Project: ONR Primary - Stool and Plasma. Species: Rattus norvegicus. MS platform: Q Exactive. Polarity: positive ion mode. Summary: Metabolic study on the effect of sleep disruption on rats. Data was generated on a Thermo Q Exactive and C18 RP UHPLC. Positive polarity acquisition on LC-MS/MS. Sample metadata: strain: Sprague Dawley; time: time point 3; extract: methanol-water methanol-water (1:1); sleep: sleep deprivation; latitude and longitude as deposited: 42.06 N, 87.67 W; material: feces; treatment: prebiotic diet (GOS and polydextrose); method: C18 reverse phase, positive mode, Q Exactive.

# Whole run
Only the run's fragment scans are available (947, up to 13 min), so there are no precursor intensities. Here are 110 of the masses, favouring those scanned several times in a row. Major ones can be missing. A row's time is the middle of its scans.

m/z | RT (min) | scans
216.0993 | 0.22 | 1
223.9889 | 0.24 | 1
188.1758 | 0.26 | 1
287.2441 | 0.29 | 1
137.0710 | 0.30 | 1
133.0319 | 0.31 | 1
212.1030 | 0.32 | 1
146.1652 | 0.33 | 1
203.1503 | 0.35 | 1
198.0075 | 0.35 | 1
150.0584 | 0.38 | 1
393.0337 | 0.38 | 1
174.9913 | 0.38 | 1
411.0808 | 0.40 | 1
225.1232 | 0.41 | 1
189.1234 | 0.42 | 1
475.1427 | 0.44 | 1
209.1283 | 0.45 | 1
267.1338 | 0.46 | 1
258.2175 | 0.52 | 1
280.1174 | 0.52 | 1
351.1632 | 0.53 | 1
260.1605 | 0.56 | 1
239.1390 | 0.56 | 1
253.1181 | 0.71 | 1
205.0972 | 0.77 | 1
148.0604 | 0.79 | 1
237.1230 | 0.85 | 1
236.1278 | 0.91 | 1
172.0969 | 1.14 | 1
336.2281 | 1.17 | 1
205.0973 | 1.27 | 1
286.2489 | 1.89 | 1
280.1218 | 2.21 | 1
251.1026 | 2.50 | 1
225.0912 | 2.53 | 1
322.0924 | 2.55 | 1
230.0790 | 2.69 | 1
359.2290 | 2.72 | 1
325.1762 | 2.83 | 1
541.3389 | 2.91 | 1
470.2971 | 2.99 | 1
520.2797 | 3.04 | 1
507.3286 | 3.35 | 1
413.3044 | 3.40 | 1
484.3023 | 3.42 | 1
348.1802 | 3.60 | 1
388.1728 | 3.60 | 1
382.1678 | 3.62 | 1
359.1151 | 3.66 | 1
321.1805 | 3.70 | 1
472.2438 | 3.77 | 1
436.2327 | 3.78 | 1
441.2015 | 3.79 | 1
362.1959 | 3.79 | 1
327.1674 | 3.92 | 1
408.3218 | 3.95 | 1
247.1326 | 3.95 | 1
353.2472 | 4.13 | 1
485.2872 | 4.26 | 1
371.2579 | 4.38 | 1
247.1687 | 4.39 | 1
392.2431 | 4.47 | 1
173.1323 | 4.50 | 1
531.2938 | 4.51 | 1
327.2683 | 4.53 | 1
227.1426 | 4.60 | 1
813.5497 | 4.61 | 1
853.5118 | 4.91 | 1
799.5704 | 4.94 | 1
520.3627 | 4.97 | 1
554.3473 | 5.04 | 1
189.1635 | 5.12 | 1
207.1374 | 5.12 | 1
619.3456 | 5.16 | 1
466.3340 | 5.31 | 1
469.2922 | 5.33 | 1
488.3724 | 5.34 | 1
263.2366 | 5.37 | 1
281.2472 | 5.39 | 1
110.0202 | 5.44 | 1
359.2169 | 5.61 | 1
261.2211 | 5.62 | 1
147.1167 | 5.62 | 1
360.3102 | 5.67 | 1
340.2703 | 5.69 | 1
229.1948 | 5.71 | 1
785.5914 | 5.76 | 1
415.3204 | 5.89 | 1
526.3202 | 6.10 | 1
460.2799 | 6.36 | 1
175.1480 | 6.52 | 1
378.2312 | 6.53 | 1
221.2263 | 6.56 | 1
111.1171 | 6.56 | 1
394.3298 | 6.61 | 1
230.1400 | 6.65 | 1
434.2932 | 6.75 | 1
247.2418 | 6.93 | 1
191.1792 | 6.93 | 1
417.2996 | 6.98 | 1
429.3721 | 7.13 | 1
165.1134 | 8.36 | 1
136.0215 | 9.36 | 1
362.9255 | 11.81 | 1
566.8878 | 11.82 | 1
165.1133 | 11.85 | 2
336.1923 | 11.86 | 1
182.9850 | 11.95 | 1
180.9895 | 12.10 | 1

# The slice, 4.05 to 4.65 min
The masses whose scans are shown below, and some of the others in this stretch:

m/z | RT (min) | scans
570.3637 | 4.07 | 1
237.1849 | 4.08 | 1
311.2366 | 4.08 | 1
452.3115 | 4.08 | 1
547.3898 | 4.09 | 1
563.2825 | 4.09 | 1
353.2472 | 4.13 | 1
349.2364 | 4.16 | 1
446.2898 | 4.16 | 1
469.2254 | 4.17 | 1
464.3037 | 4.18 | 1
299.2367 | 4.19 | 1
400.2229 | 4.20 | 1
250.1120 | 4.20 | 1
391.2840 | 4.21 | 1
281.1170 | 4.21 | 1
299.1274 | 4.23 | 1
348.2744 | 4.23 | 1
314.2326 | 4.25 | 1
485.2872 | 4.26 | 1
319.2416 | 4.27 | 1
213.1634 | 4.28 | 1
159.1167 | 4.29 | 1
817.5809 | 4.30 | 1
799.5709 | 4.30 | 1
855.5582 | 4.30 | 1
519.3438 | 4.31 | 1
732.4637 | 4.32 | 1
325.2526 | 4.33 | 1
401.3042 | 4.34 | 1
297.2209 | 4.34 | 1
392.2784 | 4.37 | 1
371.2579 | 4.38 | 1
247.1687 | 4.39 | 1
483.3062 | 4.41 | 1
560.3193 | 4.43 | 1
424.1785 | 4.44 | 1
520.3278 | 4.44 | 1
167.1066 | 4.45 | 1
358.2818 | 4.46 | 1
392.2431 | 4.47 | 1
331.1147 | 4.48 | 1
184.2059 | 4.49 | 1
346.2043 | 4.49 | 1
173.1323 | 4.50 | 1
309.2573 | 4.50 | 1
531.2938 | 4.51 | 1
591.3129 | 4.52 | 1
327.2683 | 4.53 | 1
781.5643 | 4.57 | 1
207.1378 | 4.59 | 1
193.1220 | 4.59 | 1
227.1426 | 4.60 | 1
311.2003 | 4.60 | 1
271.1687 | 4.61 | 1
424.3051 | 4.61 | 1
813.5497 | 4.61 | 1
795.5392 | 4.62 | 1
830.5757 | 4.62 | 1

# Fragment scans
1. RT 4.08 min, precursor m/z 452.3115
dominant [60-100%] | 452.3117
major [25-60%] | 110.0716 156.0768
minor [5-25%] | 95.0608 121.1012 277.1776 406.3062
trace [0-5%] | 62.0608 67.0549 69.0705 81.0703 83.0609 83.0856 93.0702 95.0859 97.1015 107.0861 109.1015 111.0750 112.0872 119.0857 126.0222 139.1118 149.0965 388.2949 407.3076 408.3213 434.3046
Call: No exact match. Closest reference: FA 18:2 amide of histidine ([M+H]+ 418.3064), shifted by +34.0055 (+H2O2). That gives C24H41N3O5 ([M+H]+). Treat the relationship as a lead only.
Fragment ions:
- 81.0703 = C6H9+
- 83.0609 = C4H7N2+
- 95.0608 = C5H7N2+
- 95.0859 = C7H11+
- 110.0716 = C5H8N3+
- 112.0872 = C5H10N3+
- 119.0857 = C9H11+
- 156.0768 = C6H10N3O2+
- 406.3062 = C23H40N3O3+
- 452.3117 = C24H42N3O5+ precursor

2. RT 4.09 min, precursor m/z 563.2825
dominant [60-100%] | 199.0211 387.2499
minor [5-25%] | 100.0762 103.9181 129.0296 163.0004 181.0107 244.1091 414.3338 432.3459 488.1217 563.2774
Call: Ion formula C28H44NaO10+; adduct and structure open.
Fragment ions:
- 163.0004 = C6H4NaO4+
- 181.0107 = C6H6NaO5+
- 199.0211 = C6H8NaO6+
- 387.2499 = C22H36NaO4+
- 563.2774 = C28H44NaO10+ precursor

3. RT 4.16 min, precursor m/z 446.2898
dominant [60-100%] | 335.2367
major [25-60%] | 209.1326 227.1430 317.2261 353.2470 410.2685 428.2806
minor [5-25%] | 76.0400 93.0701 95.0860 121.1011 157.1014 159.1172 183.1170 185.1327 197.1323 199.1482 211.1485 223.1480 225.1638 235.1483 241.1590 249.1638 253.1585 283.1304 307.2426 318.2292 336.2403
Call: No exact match. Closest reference: glycocholic acid, CC(CCC(=O)NCC(=O)O)C1CCC2C3C(O)CC4CC(O)CCC4(C)C3CC(O)C12C ([M+H-H2O]+ 448.3057), shifted by -2.0157 (-H2). That gives C26H40NO5+. The scaffold is a hypothesis.
Fragment ions:
- 76.0400 = C2H6NO2+
- 93.0701 = C7H9+
- 95.0860 = C7H11+
- 121.1011 = C9H13+
- 157.1014 = C12H13+
- 159.1172 = C12H15+
- 183.1170 = C14H15+
- 185.1327 = C14H17+
- 197.1323 = C15H17+
- 199.1482 = C15H19+
- 209.1326 = C16H17+
- 211.1485 = C16H19+
- 223.1480 = C17H19+
- 225.1638 = C17H21+
- 227.1430 = C16H19O+
- 235.1483 = C18H19+
- 253.1585 = C18H21O+
- 307.2426 = C23H31+
- 317.2261 = C24H29+
- 335.2367 = C24H31O+
- 353.2470 = C24H33O2+
- 410.2685 = C26H36NO3+
- 428.2806 = C26H38NO4+

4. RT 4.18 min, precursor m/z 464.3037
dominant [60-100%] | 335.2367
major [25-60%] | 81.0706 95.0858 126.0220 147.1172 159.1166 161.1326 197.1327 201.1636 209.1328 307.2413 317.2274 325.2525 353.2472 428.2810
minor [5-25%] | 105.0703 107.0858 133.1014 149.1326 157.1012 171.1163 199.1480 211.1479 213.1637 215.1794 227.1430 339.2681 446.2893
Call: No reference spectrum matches. No confident formula. By mass alone: 171.1163 C13H15+, 161.1326 C12H17+, 159.1166 C12H15+, 157.1012 C12H13+, 149.1326 C11H17+, 147.1172 C11H15+, 133.1014 C10H13+, 107.0858 C8H11+, 105.0703 C8H9+, 95.0858 C7H11+, 81.0706 C6H9+.

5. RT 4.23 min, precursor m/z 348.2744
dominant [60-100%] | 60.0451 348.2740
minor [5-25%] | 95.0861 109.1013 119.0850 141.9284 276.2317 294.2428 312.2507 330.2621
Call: Ion C18H38NO5+, likely [M+H]+ of C18H37NO5; structure open.
Fragment ions:
- 60.0451 = C2H6NO+
- 95.0861 = C7H11+
- 109.1013 = C8H13+
- 119.0850 = C9H11+
- 276.2317 = C18H30NO+
- 294.2428 = C18H32NO2+
- 348.2740 = C18H38NO5+ precursor

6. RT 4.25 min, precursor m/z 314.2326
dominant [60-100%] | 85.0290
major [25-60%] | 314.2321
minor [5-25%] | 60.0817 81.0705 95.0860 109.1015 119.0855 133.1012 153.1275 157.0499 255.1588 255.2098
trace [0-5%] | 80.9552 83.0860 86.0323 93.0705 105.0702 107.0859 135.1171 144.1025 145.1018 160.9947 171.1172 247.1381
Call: Fragments are those of a acylcarnitine. Mass fits CAR 10:1, C17H31NO4, as [M+H]+.
Fragment ions:
- 60.0817 = C3H10N+
- 81.0705 = C6H9+
- 85.0290 = C4H5O2+
- 93.0705 = C7H9+
- 95.0860 = C7H11+
- 109.1015 = C8H13+
- 119.0855 = C9H11+
- 133.1012 = C10H13+
- 144.1025 = C7H14NO2+
- 145.1018 = C11H13+
- 153.1275 = C10H17O+
- 157.0499 = C7H9O4+
- 171.1172 = C13H15+
- 255.1588 = C14H23O4+
- 314.2321 = C17H32NO4+ precursor

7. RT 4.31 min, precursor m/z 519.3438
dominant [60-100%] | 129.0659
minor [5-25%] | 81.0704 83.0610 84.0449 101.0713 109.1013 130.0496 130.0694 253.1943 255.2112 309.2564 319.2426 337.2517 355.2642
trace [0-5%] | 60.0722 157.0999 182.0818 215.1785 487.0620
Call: Ion C29H47N2O6+, likely [M+H]+ of C29H46N2O6; structure open. Likely class: Steroids and steroid derivatives.
Possible structures for C29H46N2O6 [M+H]+ (probability):
- CC(=CCC(=O)NC(CCC(N)=O)C(=O)O)C1CCC2C3C(O)CC4CC(O)CCC4(C)C3CCC12C (in silico), p=23%
- not listed, p=77%
Fragment ions:
- 81.0704 = C6H9+
- 83.0610 = C4H7N2+
- 84.0449 = C4H6NO+
- 101.0713 = C4H9N2O+
- 109.1013 = C8H13+
- 129.0659 = C5H9N2O2+
- 130.0496 = C5H8NO3+
- 253.1943 = C19H25+
- 255.2112 = C19H27+
- 337.2517 = C24H33O+
- 355.2642 = C24H35O2+

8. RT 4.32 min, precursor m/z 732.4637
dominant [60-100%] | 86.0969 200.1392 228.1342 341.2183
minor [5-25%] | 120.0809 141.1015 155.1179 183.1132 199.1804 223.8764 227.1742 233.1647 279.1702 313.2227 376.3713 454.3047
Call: Ion C37H62N7O8+, likely [M+H]+ of C37H61N7O8; structure open.
Fragment ions:
- 86.0969 = C5H12N+
- 120.0809 = C8H10N+
- 141.1015 = C7H13N2O+
- 155.1179 = C8H15N2O+
- 183.1132 = C9H15N2O2+
- 199.1804 = C11H23N2O+
- 200.1392 = C9H18N3O2+
- 228.1342 = C10H18N3O3+
- 233.1647 = C14H21N2O+
- 279.1702 = C15H23N2O3+

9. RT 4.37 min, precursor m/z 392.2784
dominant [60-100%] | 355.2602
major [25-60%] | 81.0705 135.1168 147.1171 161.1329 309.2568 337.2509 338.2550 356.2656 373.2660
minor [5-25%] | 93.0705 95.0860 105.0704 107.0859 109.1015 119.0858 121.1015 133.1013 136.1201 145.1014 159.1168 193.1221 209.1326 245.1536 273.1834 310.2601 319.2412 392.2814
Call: Ion formula C23H38NO4+; adduct and structure open. Likely class: Steroids and steroid derivatives.
Fragment ions:
- 81.0705 = C6H9+
- 93.0705 = C7H9+
- 95.0860 = C7H11+
- 105.0704 = C8H9+
- 107.0859 = C8H11+
- 109.1015 = C8H13+
- 119.0858 = C9H11+
- 121.1015 = C9H13+
- 133.1013 = C10H13+
- 135.1168 = C10H15+
- 145.1014 = C11H13+
- 147.1171 = C11H15+
- 159.1168 = C12H15+
- 161.1329 = C12H17+
- 193.1221 = C12H17O2+
- 209.1326 = C16H17+
- 245.1536 = C16H21O2+
- 392.2814 = C23H38NO4+ precursor

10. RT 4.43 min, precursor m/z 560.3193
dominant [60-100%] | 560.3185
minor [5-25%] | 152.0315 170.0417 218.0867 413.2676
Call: Ion C29H47NNaO8+, likely [M+Na]+ of C29H47NO8; structure open. Likely class: Steroids and steroid derivatives.
Possible structures for C29H47NO8 [M+Na]+ (probability):
- CC(CCC(=O)O)C1CCC2C3C(O)CC4CC(OC(=O)CCC(N)C(=O)O)CCC4(C)C3CC(O)C12C, p=23%
- Glu-CA, CC(CCC(=O)NC(CCC(=O)O)C(=O)O)C1CCC2C3C(O)CC4CC(O)CCC4(C)C3CC(O)C12C, p=10%
- not listed, p=67%
Fragment ions:
- 152.0315 = C5H7NNaO3+
- 170.0417 = C5H9NNaO4+
- 560.3185 = C29H47NNaO8+ precursor

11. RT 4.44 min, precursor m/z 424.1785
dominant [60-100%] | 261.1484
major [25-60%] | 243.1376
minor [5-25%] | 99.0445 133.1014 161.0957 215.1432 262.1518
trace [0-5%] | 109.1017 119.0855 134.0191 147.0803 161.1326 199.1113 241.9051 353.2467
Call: Ion formula C21H30NO6S+; adduct and structure open.
Fragment ions:
- 99.0445 = C5H7O2+
- 109.1017 = C8H13+
- 133.1014 = C10H13+
- 147.0803 = C10H11O+
- 161.0957 = C11H13O+
- 161.1326 = C12H17+
- 199.1113 = C14H15O+
- 215.1432 = C15H19O+
- 243.1376 = C16H19O2+
- 261.1484 = C16H21O3+

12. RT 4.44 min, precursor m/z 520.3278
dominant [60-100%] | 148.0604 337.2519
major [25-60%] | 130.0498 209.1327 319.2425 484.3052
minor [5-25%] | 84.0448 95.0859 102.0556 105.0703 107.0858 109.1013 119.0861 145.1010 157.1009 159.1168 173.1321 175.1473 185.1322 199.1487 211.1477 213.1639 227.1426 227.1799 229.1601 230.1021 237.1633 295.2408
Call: Ion formula C29H46NO7+; adduct and structure open. Likely class: Steroids and steroid derivatives.
Fragment ions:
- 84.0448 = C4H6NO+
- 95.0859 = C7H11+
- 102.0556 = C4H8NO2+
- 105.0703 = C8H9+
- 107.0858 = C8H11+
- 109.1013 = C8H13+
- 119.0861 = C9H11+
- 130.0498 = C5H8NO3+
- 145.1010 = C11H13+
- 148.0604 = C5H10NO4+
- 157.1009 = C12H13+
- 159.1168 = C12H15+
- 173.1321 = C13H17+
- 175.1473 = C13H19+
- 185.1322 = C14H17+
- 199.1487 = C15H19+
- 209.1327 = C16H17+
- 211.1477 = C16H19+
- 213.1639 = C16H21+
- 227.1426 = C16H19O+
- 227.1799 = C17H23+
- 230.1021 = C10H16NO5+
- 237.1633 = C18H21+
- 337.2519 = C24H33O+
- 484.3052 = C29H42NO5+

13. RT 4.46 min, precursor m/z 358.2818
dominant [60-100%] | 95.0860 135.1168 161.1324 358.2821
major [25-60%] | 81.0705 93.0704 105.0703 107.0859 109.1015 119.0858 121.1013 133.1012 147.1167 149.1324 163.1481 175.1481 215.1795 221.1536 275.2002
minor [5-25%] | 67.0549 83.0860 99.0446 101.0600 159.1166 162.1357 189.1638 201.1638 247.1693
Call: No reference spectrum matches. No confident formula. By mass alone: 163.1481 C12H19+, 161.1324 C12H17+, 149.1324 C11H17+, 147.1167 C11H15+, 135.1168 C10H15+, 133.1012 C10H13+, 121.1013 C9H13+, 119.0858 C9H11+, 109.1015 C8H13+, 107.0859 C8H11+, 105.0703 C8H9+, 101.0600 C5H9O2+, 99.0446 C5H7O2+, 95.0860 C7H11+, 93.0704 C7H9+, 83.0860 C6H11+, 81.0705 C6H9+, 67.0549 C5H7+.

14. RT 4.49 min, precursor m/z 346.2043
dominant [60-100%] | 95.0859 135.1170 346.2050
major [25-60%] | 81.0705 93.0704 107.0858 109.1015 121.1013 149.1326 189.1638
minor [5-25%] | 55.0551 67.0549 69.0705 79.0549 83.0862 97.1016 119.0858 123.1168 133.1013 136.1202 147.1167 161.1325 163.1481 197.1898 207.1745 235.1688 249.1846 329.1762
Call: Best ion formula, uncertain: C17H32NO4S+.
Fragment ions:
- 55.0551 = C4H7+
- 67.0549 = C5H7+
- 69.0705 = C5H9+
- 79.0549 = C6H7+
- 81.0705 = C6H9+
- 83.0862 = C6H11+
- 93.0704 = C7H9+
- 95.0859 = C7H11+
- 97.1016 = C7H13+
- 107.0858 = C8H11+
- 109.1015 = C8H13+
- 119.0858 = C9H11+
- 121.1013 = C9H13+
- 123.1168 = C9H15+
- 133.1013 = C10H13+
- 135.1170 = C10H15+
- 147.1167 = C11H15+
- 149.1326 = C11H17+
- 161.1325 = C12H17+
- 163.1481 = C12H19+
- 189.1638 = C14H21+
- 197.1898 = C13H25O+
- 207.1745 = C14H23O+
- 235.1688 = C15H23O2+
- 249.1846 = C16H25O2+
- 346.2050 = C17H32NO4S+ precursor

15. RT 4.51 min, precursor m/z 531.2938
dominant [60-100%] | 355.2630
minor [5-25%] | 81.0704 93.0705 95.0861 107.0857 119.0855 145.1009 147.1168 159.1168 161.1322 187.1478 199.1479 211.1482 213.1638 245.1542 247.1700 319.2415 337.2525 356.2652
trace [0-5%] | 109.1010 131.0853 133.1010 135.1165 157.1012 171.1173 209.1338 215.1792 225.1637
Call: Level 3: related to the [M+H-2H2O]+ ion of 23-carboxy-7-hydroxy-24-norcholan-3-yl b-D-glucopyranosiduronic acid, CC(CCC(=O)O)C1CCC2C3C(O)CC4CC(OC5OC(C(=O)O)C(O)C(O)C5O)CCC4(C)C3CCC12C, with -H2 (-2.0157 Da). That gives C30H43O8+. Treat the relationship as a lead only.
Fragment ions:
- 93.0705 = C7H9+
- 95.0861 = C7H11+
- 107.0857 = C8H11+
- 109.1010 = C8H13+
- 119.0855 = C9H11+
- 131.0853 = C10H11+
- 133.1010 = C10H13+
- 135.1165 = C10H15+
- 145.1009 = C11H13+
- 147.1168 = C11H15+
- 157.1012 = C12H13+
- 159.1168 = C12H15+
- 161.1322 = C12H17+
- 187.1478 = C14H19+
- 199.1479 = C15H19+
- 211.1482 = C16H19+
- 213.1638 = C16H21+
- 215.1792 = C16H23+
- 245.1542 = C16H21O2+
- 247.1700 = C16H23O2+
- 319.2415 = C24H31+
- 337.2525 = C24H33O+
- 355.2630 = C24H35O2+

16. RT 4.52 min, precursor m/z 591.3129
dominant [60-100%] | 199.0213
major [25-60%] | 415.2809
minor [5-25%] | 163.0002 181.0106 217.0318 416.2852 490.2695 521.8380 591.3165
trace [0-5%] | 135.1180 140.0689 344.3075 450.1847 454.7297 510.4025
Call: Ion C30H48NaO10+, likely [M+Na]+ of C30H48O10; structure open. Likely class: Steroids and steroid derivatives.
Possible structures for C30H48O10 [M+Na]+ (probability):
- chenodeoxycholoyl-24-O-(beta-glucuronate), CC(CCC(=O)OC1OC(C(=O)O)C(O)C(O)C1O)C1CCC2C3C(O)CC4CC(O)CCC4(C)C3CCC12C, p=18%
- hyodeoxycholate 6-O-(beta-glucuronate), CC(CCC(=O)O)C1CCC2C3CC(OC4OC(C(=O)O)C(O)C(O)C4O)C4CC(O)CCC4(C)C3CCC12C, p=10%
- CC(CCC(=O)O)C1CCC2C3C(O)CC4CC(OC5OC(C(=O)O)C(O)C(O)C5O)CCC4(C)C3CCC12C, p=7%
- deoxycholoyl-24-O-(beta-glucuronate), CC(CCC(=O)OC1OC(C(=O)O)C(O)C(O)C1O)C1CCC2C3CCC4CC(O)CCC4(C)C3CC(O)C12C, p=7%
- not listed, p=58%
Fragment ions:
- 163.0002 = C6H4NaO4+
- 181.0106 = C6H6NaO5+
- 199.0213 = C6H8NaO6+
- 217.0318 = C6H10NaO7+
- 415.2809 = C24H40NaO4+
- 591.3165 = C30H48NaO10+ precursor

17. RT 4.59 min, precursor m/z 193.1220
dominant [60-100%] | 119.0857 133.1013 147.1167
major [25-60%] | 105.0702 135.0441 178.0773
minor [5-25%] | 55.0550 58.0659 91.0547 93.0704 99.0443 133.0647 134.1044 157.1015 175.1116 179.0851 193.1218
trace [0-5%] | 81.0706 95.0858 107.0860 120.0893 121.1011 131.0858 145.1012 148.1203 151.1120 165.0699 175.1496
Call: Ion formula C12H17O2+; adduct and structure open.
Possible structures for C12H18O3 [M+H-H2O]+ (probability):
- Polisin B, CC1=CCC(C2(C)CCC(=O)O2)CC1O, p=9%
- Jasmonic acid, CCC=CCC1C(=O)CCC1CC(=O)O, p=3%
- not listed, p=88%
Fragment ions:
- 55.0550 = C4H7+
- 91.0547 = C7H7+
- 93.0704 = C7H9+
- 99.0443 = C5H7O2+
- 105.0702 = C8H9+
- 119.0857 = C9H11+
- 133.0647 = C9H9O+
- 133.1013 = C10H13+
- 135.0441 = C8H7O2+
- 147.1167 = C11H15+
- 157.1015 = C12H13+
- 175.1116 = C12H15O+
- 193.1218 = C12H17O2+ precursor

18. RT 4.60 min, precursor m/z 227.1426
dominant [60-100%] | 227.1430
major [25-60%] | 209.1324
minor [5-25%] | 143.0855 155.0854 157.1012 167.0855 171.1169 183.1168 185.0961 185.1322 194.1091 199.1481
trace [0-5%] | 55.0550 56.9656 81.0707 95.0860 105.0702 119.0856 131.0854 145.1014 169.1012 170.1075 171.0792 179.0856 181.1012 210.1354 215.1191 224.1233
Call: Ion formula C16H19O+; adduct and structure open.
Fragment ions:
- 55.0550 = C4H7+
- 81.0707 = C6H9+
- 95.0860 = C7H11+
- 105.0702 = C8H9+
- 119.0856 = C9H11+
- 131.0854 = C10H11+
- 143.0855 = C11H11+
- 145.1014 = C11H13+
- 155.0854 = C12H11+
- 157.1012 = C12H13+
- 167.0855 = C13H11+
- 169.1012 = C13H13+
- 171.1169 = C13H15+
- 179.0856 = C14H11+
- 181.1012 = C14H13+
- 183.1168 = C14H15+
- 185.0961 = C13H13O+
- 185.1322 = C14H17+
- 194.1091 = C15H14+•
- 199.1481 = C15H19+
- 209.1324 = C16H17+
- 227.1430 = C16H19O+ precursor

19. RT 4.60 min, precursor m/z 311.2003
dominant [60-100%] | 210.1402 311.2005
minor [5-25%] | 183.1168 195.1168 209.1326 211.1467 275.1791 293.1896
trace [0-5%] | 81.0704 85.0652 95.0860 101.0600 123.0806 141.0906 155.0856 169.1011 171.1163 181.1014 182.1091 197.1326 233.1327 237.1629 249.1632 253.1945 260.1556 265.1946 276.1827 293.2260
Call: Best ion formula, uncertain: C21H27O2+.
Fragment ions:
- 183.1168 = C14H15+
- 195.1168 = C15H15+
- 209.1326 = C16H17+
- 210.1402 = C16H18+•
- 249.1632 = C19H21+
- 275.1791 = C21H23+
- 293.1896 = C21H25O+
- 311.2005 = C21H27O2+ precursor

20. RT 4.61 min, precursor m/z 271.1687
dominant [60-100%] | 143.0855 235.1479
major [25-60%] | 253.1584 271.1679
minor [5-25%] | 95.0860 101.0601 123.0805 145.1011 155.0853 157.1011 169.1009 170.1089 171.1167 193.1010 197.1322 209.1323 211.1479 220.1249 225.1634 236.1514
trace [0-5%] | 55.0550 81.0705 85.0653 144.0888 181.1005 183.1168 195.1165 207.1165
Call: Ion formula C18H23O2+; adduct and structure open.
Fragment ions:
- 85.0653 = C5H9O+
- 95.0860 = C7H11+
- 101.0601 = C5H9O2+
- 123.0805 = C8H11O+
- 143.0855 = C11H11+
- 145.1011 = C11H13+
- 155.0853 = C12H11+
- 157.1011 = C12H13+
- 169.1009 = C13H13+
- 170.1089 = C13H14+•
- 171.1167 = C13H15+
- 183.1168 = C14H15+
- 193.1010 = C15H13+
- 197.1322 = C15H17+
- 207.1165 = C16H15+
- 209.1323 = C16H17+
- 211.1479 = C16H19+
- 225.1634 = C17H21+
- 235.1479 = C18H19+
- 253.1584 = C18H21O+
- 271.1679 = C18H23O2+ precursor

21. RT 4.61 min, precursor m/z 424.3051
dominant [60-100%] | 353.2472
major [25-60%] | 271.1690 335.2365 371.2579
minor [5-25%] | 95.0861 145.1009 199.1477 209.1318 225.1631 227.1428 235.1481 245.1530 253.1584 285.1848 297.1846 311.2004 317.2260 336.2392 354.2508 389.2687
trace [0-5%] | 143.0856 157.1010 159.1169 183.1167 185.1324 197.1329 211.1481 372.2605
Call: [M+NH4]+ of C24H38O5; best candidate, uncertain: 7-Ketodeoxycholic acid, CC(CCC(=O)O)C1CCC2C3C(=O)CC4CC(O)CCC4(C)C3CC(O)C12C. Likely class: Steroids and steroid derivatives.
Possible structures for C24H38O5 [M+NH4]+ (probability):
- 7-Ketodeoxycholic acid, CC(CCC(=O)O)C1CCC2C3C(=O)CC4CC(O)CCC4(C)C3CC(O)C12C, p=67%
- not listed, p=33%
Fragment ions:
- 95.0861 = C7H11+
- 143.0856 = C11H11+
- 145.1009 = C11H13+
- 157.1010 = C12H13+
- 159.1169 = C12H15+
- 183.1167 = C14H15+
- 185.1324 = C14H17+
- 197.1329 = C15H17+
- 199.1477 = C15H19+
- 209.1318 = C16H17+
- 211.1481 = C16H19+
- 225.1631 = C17H21+
- 227.1428 = C16H19O+
- 311.2004 = C21H27O2+
- 335.2365 = C24H31O+
- 353.2472 = C24H33O2+
- 371.2579 = C24H35O3+
- 389.2687 = C24H37O4+

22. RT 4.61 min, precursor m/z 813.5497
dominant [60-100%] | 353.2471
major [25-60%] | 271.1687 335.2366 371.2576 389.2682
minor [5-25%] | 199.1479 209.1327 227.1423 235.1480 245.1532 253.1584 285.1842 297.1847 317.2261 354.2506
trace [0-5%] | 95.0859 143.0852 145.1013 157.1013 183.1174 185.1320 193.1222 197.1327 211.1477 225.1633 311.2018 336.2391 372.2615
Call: Comes out with scan 21, and the two masses fit one molecule, C24H38O5, as [M+NH4]+ there and [2M+H]+ here. That would make the ion C48H77O10+.
Fragment ions:
- 95.0859 = C7H11+
- 145.1013 = C11H13+
- 157.1013 = C12H13+
- 199.1479 = C15H19+
- 209.1327 = C16H17+
- 225.1633 = C17H21+
- 227.1423 = C16H19O+
- 235.1480 = C18H19+
- 245.1532 = C16H21O2+
- 253.1584 = C18H21O+
- 271.1687 = C18H23O2+
- 285.1842 = C19H25O2+
- 297.1847 = C20H25O2+
- 311.2018 = C21H27O2+
- 317.2261 = C24H29+
- 335.2366 = C24H31O+
- 353.2471 = C24H33O2+
- 371.2576 = C24H35O3+
- 389.2682 = C24H37O4+

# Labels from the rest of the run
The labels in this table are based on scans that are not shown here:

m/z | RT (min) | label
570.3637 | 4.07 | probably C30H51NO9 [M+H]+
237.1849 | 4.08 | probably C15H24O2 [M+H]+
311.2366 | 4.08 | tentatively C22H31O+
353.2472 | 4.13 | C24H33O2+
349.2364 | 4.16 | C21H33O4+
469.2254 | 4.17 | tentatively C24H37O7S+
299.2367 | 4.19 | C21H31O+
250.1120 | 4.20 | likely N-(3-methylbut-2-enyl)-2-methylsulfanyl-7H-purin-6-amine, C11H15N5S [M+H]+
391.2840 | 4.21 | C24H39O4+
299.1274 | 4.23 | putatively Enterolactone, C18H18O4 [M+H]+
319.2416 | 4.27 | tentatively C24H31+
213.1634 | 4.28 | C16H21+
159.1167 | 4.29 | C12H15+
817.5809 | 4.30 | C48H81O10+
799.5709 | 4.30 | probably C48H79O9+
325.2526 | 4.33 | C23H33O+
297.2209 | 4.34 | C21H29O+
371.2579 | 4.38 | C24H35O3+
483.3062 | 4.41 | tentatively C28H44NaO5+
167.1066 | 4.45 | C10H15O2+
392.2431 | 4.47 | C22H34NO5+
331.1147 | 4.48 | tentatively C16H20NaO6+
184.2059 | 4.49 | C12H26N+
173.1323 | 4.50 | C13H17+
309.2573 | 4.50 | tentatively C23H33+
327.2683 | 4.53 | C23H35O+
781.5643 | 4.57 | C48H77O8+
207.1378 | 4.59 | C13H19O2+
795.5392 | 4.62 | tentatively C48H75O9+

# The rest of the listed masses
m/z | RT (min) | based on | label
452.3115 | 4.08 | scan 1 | probably C24H41N3O5 [M+H]+
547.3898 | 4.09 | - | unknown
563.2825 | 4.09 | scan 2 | C28H44NaO10+
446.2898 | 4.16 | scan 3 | C26H40NO5+
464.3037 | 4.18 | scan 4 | unknown
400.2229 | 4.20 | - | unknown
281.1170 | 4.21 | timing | probably [M+H-H2O]+ of the molecule that gives 299.1274 (putatively Enterolactone)
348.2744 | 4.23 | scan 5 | probably C18H37NO5 [M+H]+
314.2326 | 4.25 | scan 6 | CAR 10:1, C17H31NO4 [M+H]+
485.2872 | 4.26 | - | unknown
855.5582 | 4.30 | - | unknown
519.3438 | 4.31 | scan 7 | probably C29H46N2O6 [M+H]+
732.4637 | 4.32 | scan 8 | probably C37H61N7O8 [M+H]+
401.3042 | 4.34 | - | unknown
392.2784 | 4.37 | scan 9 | C23H38NO4+
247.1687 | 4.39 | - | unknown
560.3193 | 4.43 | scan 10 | probably C29H47NO8 [M+Na]+
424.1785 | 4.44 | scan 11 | C21H30NO6S+
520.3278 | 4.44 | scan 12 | C29H46NO7+
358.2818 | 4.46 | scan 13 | unknown
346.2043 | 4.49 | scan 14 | tentatively C17H32NO4S+
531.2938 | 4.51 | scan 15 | C30H43O8+
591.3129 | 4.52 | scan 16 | probably C30H48O10 [M+Na]+
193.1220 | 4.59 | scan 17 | C12H17O2+
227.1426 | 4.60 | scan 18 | C16H19O+
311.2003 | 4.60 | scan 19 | tentatively C21H27O2+
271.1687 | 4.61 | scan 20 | C18H23O2+
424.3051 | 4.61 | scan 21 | tentatively 7-Ketodeoxycholic acid, C24H38O5 [M+NH4]+
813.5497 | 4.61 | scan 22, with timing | probably [2M+H]+ of the molecule that gives 424.3051 (tentatively 7-Ketodeoxycholic acid)
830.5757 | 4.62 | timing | probably [2M+NH4]+ of the molecule that gives 424.3051 (tentatively 7-Ketodeoxycholic acid)

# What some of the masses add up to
- At 4.23 min, 2 masses probably come from one molecule, putatively Enterolactone (C18H18O4): 299.1274 [M+H]+ and 281.1170 [M+H-H2O]+.
- At 4.61 min, 3 masses probably come from one molecule, tentatively 7-Ketodeoxycholic acid (C24H38O5): 424.3051 [M+NH4]+, 813.5497 [2M+H]+ and 830.5757 [2M+NH4]+.